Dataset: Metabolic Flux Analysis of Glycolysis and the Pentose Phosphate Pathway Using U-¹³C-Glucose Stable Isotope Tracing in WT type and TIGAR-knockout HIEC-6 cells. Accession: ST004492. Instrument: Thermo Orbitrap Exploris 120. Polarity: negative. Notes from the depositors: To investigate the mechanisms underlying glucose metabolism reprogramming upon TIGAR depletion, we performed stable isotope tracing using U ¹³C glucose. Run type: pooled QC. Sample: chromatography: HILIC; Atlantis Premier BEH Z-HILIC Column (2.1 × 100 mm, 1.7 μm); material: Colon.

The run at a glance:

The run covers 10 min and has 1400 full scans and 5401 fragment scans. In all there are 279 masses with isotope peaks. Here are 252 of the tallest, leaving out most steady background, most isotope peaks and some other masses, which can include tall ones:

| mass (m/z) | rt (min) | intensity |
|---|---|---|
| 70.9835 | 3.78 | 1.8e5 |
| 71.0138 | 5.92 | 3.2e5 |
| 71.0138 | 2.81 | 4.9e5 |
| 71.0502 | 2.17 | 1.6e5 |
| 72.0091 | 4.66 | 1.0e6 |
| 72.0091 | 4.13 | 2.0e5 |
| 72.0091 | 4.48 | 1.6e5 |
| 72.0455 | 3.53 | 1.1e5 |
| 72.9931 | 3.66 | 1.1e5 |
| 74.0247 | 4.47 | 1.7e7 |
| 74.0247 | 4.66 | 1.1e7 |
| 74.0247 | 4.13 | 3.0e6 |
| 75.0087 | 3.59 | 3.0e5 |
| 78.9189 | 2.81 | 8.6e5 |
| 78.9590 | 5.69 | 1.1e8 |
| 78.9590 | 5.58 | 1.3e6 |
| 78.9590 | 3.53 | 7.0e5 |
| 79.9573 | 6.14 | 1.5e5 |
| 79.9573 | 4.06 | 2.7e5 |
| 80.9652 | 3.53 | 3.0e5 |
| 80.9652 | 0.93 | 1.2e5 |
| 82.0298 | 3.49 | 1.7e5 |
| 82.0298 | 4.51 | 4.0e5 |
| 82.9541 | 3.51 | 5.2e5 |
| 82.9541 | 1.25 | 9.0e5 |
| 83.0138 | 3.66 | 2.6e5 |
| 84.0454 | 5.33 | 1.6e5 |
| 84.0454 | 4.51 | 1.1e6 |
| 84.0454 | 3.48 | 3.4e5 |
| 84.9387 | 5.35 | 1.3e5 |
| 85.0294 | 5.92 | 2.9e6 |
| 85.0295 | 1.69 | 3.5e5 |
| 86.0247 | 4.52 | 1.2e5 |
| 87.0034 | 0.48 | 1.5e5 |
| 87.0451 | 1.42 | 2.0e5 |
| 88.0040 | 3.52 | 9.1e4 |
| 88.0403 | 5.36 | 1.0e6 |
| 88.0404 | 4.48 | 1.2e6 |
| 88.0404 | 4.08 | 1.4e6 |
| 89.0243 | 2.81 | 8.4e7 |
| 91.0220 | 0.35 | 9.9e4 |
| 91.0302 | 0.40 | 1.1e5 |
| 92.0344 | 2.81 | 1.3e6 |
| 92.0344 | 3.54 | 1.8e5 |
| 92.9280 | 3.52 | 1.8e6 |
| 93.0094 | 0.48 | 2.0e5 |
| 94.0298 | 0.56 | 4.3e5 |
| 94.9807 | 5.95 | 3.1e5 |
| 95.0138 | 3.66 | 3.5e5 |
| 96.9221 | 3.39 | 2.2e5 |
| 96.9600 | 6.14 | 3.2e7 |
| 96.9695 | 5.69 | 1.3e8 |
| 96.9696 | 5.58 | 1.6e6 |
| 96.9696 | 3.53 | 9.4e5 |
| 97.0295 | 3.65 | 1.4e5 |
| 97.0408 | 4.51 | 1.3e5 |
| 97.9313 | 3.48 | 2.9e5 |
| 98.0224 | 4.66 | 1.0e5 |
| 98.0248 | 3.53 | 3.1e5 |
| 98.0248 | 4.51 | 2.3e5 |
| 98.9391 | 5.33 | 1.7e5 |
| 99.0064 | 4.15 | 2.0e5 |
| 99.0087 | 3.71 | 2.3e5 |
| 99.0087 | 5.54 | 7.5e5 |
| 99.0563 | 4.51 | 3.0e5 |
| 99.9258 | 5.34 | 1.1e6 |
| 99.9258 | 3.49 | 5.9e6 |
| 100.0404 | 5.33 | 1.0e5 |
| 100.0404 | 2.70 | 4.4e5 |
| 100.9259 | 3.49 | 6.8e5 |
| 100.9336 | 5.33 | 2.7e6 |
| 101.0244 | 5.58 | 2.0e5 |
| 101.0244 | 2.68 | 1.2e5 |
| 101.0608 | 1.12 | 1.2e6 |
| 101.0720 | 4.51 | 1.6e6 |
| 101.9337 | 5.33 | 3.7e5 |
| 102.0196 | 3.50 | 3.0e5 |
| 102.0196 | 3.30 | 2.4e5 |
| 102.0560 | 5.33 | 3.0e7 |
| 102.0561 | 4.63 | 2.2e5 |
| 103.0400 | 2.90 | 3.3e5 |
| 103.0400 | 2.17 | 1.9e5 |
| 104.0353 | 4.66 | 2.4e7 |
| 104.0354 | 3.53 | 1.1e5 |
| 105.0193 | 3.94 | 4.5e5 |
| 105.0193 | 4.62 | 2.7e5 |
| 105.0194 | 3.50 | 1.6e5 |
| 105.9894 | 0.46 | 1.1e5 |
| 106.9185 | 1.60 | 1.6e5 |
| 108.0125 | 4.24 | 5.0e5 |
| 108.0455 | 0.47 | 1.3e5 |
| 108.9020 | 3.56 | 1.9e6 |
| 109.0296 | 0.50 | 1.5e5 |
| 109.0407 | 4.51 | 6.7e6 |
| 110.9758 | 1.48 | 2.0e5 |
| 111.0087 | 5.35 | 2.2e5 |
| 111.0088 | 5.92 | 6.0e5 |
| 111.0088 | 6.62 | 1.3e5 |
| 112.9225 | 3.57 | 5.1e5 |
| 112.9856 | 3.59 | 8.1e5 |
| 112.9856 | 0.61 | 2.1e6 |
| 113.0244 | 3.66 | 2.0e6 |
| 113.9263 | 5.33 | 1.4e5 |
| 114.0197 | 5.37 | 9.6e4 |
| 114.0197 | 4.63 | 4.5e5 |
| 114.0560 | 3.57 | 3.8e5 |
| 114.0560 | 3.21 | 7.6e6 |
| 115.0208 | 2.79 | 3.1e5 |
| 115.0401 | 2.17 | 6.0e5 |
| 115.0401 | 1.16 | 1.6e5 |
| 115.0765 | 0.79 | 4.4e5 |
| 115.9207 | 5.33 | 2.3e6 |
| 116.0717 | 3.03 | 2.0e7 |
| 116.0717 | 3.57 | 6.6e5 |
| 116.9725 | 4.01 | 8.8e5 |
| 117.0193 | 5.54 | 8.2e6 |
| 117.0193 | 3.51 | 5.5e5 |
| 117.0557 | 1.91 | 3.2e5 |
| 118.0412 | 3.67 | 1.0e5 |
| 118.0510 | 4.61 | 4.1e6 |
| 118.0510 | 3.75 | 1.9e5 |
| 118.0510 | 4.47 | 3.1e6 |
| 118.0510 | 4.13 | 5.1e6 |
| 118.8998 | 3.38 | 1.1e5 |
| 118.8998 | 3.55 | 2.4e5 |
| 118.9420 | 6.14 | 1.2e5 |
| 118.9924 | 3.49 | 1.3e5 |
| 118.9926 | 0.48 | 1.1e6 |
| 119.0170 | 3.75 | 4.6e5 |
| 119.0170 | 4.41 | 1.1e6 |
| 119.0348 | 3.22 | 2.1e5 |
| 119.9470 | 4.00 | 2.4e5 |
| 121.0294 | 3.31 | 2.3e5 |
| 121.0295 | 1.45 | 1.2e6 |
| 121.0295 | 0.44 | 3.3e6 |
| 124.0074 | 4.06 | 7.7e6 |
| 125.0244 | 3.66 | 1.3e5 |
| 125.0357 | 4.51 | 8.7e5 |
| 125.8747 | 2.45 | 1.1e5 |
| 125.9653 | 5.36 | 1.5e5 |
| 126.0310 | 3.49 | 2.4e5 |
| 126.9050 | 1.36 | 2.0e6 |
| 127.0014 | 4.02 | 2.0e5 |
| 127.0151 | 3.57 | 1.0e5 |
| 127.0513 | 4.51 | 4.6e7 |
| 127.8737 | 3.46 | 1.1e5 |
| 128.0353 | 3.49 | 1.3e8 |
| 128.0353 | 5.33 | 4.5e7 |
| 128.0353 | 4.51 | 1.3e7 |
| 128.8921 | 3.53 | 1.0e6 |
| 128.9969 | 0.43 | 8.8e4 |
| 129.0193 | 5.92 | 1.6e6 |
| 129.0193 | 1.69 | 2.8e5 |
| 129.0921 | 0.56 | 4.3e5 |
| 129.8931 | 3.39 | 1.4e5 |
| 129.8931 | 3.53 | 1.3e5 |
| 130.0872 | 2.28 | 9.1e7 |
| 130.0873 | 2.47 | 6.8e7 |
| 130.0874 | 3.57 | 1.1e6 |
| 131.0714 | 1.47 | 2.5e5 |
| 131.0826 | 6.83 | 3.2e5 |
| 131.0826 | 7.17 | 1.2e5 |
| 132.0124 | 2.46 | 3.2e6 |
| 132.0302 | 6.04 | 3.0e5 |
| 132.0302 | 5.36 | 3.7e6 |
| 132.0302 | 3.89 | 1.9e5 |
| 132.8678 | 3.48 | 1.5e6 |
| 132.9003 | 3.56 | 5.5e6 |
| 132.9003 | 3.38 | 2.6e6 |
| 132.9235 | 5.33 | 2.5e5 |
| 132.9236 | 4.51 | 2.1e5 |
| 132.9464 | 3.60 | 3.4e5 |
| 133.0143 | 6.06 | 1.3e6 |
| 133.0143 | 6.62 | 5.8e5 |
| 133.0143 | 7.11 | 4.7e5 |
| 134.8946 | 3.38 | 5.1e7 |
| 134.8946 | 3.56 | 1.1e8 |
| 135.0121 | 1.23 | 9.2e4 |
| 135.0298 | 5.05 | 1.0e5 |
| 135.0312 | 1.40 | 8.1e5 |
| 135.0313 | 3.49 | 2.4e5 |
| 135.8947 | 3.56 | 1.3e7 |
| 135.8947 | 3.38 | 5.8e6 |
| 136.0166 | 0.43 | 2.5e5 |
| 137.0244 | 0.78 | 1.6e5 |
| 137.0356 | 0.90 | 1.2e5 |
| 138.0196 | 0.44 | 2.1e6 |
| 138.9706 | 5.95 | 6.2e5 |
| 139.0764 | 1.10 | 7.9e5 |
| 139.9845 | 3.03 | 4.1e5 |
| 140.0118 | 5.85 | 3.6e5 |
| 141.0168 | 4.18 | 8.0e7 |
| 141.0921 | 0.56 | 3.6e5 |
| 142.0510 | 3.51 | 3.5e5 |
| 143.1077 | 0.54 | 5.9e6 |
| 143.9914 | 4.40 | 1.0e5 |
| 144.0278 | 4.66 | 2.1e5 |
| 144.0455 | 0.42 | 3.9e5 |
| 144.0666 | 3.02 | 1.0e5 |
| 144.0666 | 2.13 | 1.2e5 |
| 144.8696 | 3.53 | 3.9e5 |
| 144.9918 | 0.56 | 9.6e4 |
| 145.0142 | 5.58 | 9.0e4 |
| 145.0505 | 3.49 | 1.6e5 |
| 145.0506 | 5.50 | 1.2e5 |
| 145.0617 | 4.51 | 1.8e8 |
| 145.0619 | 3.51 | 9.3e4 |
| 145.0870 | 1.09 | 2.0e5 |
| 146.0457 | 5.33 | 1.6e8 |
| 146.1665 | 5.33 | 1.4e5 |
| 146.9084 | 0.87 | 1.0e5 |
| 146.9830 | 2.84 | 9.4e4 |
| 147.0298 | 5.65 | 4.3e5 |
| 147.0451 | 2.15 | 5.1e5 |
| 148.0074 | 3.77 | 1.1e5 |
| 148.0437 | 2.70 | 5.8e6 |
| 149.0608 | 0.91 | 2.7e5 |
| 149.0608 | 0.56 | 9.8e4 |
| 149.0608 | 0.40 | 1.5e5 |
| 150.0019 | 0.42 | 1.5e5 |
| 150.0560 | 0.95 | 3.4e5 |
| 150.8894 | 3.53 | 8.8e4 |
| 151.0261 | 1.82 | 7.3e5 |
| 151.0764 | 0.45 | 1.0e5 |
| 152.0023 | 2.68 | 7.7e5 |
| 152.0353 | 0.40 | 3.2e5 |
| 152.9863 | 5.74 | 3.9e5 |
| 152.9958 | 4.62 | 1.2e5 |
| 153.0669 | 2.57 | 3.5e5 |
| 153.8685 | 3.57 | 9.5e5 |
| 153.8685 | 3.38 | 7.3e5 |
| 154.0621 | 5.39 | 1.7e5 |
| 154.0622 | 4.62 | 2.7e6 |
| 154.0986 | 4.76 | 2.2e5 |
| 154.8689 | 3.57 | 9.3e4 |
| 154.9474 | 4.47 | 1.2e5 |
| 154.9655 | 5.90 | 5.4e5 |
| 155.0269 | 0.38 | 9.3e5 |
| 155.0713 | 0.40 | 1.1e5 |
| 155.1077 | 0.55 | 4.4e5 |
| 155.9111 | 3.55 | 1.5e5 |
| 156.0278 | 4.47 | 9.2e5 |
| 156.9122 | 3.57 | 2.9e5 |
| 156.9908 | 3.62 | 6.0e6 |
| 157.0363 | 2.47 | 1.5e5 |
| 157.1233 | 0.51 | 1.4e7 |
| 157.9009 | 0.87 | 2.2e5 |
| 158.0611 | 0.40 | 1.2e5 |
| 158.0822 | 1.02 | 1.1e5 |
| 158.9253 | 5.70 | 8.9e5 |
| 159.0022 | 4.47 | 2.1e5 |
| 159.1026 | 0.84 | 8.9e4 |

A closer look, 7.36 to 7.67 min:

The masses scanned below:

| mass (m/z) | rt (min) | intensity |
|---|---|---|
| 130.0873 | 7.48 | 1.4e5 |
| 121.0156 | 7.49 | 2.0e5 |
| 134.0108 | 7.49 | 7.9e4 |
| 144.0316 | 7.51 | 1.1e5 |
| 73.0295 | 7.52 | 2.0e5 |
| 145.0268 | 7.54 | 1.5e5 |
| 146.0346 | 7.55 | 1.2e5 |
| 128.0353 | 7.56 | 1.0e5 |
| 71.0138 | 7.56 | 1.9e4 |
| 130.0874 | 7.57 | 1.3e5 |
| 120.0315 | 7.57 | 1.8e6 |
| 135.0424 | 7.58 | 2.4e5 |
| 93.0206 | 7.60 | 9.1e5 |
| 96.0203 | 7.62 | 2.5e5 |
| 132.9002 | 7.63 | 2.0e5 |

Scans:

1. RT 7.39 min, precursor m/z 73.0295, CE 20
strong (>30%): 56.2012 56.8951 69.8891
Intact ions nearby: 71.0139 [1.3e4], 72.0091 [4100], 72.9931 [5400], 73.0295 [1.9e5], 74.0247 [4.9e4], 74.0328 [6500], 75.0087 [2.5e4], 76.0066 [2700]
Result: Tentative composition C3H5O2-. A better scan would help confirm this. Some main peaks are unassigned, so the spectrum may be mixed.

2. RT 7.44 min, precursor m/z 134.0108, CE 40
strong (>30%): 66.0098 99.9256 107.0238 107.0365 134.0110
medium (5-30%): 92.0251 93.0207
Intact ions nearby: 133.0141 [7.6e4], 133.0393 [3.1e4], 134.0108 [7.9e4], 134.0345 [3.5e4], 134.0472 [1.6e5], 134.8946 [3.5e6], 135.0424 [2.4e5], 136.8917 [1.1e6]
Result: Unassigned. The spectrum may be mixed.

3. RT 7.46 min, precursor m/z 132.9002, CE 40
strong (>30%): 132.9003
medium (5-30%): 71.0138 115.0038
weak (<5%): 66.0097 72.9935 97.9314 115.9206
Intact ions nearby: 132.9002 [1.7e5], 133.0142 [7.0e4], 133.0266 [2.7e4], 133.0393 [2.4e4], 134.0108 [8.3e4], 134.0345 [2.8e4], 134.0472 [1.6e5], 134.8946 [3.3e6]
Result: Unassigned.

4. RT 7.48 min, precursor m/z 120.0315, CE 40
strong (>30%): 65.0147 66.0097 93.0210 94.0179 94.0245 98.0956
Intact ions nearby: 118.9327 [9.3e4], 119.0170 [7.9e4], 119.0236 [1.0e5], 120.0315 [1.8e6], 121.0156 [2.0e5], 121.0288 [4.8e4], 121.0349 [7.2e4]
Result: C4H2N5-; most likely C4H3N5 as [M-H]-. No structure assigned.
Peak formulas, by exact mass:
- 65.0147 = C3HN2- (CHN3 lost)

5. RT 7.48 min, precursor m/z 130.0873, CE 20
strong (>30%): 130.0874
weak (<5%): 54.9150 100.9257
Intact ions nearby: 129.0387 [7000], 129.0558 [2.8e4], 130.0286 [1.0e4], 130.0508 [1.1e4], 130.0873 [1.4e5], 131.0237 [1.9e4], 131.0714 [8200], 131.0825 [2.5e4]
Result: Ion formula C6H12NO2-; adduct and structure open. A better scan would help confirm this.

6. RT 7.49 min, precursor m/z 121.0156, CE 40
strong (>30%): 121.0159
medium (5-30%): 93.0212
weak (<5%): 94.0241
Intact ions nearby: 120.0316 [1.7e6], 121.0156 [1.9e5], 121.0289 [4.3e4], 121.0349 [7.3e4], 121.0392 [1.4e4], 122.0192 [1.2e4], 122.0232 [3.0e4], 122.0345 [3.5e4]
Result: Tentative composition C4HN4O-. A better scan would help confirm this.

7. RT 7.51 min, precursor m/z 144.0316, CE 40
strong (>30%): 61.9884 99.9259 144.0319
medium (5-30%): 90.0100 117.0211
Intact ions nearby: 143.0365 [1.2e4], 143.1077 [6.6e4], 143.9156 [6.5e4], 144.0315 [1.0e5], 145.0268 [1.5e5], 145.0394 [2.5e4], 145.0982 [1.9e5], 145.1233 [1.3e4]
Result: Tentative composition C6H2N5-. Some main peaks are unassigned, so the spectrum may be mixed.

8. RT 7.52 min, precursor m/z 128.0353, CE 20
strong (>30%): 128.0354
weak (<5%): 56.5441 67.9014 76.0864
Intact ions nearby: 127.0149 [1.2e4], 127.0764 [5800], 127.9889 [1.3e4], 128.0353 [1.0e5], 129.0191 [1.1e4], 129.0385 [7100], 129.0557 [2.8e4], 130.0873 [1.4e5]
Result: Tentative composition C5H6NO3-. A better scan would help confirm this.

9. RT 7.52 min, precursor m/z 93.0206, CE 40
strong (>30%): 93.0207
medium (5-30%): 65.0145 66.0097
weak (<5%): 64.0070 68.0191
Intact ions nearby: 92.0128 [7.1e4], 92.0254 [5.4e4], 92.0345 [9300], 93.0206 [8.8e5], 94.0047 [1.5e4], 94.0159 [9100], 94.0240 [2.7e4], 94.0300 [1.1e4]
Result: C3HN4-; most likely C3H2N4 as [M-H]-. No structure assigned.

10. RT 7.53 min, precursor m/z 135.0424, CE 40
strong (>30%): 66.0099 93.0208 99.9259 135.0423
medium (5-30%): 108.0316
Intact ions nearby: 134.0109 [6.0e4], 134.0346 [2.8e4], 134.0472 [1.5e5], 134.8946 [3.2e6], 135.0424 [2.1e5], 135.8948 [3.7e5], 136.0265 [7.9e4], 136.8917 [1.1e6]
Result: C4H3N6-; most likely C4H4N6 as [M-H]-. No structure assigned. The spectrum may be mixed.
Possible structures for C4H4N6 [M-H]- (probability):
- [1,2,4]triazolo[1,5-a][1,3,5]triazin-7-amine, Nc1ncnc2ncnn12 (0.05)
- 4,6-diamino-1,3,5-triazine-2-carbonitrile, N#Cc1nc(N)nc(N)n1 (0.05)
- N=c1nc2nc[nH]nc-2[nH]1 (in silico) (0.03)
- something else (0.87)

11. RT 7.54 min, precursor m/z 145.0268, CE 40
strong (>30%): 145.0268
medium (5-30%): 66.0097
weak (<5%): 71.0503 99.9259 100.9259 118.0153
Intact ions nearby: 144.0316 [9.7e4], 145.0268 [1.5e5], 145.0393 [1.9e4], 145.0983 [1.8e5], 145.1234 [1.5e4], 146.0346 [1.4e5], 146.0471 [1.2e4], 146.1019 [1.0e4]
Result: Ion formula C5HN6-; adduct and structure open. A better scan would help confirm this. The spectrum may be mixed.

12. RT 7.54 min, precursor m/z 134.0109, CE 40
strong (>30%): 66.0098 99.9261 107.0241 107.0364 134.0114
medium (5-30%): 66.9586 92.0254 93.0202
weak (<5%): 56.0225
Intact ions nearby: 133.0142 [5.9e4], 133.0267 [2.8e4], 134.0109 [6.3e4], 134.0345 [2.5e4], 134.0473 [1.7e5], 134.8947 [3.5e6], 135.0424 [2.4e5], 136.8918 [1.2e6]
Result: No confident match or formula. The spectrum may be mixed.

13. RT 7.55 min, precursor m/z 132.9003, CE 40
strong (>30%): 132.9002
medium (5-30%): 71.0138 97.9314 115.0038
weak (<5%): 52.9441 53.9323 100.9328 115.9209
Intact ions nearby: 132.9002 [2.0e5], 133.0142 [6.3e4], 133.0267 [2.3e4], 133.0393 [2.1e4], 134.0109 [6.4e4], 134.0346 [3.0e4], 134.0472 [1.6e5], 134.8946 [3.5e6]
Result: Mass differences fit SO3 to 52.9441.

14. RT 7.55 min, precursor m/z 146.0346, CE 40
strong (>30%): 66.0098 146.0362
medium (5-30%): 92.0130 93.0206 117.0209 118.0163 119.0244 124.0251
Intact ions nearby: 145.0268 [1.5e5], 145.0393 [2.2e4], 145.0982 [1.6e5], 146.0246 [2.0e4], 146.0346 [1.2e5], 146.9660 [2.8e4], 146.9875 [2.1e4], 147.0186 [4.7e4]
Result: Tentative composition C7H4N3O-.

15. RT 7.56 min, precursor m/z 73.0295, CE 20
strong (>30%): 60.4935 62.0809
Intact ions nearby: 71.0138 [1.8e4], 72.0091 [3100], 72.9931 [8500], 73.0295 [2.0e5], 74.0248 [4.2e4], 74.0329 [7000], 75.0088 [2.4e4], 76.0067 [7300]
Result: Tentative composition C3H5O2-. A better scan would help confirm this. Some main peaks are unassigned, so the spectrum may be mixed.

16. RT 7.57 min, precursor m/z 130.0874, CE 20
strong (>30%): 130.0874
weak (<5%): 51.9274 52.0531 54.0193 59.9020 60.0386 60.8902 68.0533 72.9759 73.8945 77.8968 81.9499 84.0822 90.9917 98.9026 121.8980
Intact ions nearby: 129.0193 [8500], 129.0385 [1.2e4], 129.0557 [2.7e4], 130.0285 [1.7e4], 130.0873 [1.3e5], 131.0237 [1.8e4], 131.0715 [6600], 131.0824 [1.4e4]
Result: Ion formula C6H12NO2-; adduct and structure open.

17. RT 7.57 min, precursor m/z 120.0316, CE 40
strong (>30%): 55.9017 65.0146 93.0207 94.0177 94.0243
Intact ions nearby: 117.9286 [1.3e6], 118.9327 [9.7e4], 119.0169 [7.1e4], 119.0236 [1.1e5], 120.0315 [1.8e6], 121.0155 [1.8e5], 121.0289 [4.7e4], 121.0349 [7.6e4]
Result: C4H2N5-; most likely C4H3N5 as [M-H]-. No structure assigned. Some main peaks are unassigned, so the spectrum may be mixed.

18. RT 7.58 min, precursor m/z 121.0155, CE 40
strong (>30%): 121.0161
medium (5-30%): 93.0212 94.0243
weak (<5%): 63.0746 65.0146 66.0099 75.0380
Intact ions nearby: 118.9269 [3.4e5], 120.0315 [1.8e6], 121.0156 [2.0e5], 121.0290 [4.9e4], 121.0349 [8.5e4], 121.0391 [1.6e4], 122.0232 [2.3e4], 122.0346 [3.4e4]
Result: Tentative composition C4HN4O-.

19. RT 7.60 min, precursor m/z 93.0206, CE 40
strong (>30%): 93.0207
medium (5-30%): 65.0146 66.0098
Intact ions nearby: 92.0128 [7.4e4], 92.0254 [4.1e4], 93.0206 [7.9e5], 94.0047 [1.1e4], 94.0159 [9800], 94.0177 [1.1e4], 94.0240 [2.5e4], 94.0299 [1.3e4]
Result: C3HN4-; most likely C3H2N4 as [M-H]-. No structure assigned.

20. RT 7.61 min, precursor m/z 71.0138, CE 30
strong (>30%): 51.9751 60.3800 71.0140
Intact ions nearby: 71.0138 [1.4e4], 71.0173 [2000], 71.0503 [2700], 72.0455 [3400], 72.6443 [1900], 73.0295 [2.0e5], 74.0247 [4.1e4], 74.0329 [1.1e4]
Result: Ion formula C3H3O2-; adduct and structure open. Possibly formed in the source.

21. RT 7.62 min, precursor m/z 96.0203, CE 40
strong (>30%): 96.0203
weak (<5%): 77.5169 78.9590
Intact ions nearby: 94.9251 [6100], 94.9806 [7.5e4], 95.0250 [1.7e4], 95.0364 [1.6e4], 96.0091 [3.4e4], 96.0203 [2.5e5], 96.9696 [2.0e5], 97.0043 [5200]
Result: Ion formula C3H2N3O-; adduct and structure open. A better scan would help confirm this.

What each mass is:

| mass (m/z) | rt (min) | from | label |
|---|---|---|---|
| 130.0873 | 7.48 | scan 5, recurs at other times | probably C6H12NO2- (perhaps background, or a peak's tail) |
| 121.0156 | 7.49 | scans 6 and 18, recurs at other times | tentatively C4HN4O- (perhaps background, or a peak's tail) |
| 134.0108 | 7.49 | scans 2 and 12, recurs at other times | unknown (perhaps background, or a peak's tail) |
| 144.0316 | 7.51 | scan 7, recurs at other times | tentatively C6H2N5- (the spectrum may be mixed) (perhaps background, or a peak's tail) |
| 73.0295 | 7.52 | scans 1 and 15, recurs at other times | tentatively C3H5O2- (the spectrum may be mixed) (perhaps background, or a peak's tail) |
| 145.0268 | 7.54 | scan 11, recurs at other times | probably C5HN6- (the spectrum may be mixed) (perhaps background, or a peak's tail) |
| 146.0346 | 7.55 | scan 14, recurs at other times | tentatively C7H4N3O- (perhaps background, or a peak's tail) |
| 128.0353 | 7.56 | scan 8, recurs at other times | tentatively C5H6NO3- (perhaps background, or a peak's tail) |
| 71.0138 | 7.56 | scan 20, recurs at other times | probably C3H3O2- (perhaps background, or a peak's tail) |
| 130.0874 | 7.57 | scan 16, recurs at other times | probably C6H12NO2- (perhaps background, or a peak's tail) |
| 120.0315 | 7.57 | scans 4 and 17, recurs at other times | probably C4H3N5 [M-H]- (perhaps background, or a peak's tail) |
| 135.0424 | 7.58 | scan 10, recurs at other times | probably C4H4N6 [M-H]- (the spectrum may be mixed) (perhaps background, or a peak's tail) |
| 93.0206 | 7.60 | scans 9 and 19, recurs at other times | probably C3H2N4 [M-H]- (perhaps background, or a peak's tail) |
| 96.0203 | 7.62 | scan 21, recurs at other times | probably C3H2N3O- (perhaps background, or a peak's tail) |
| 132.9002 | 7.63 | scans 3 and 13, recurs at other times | unknown (perhaps background, or a peak's tail) |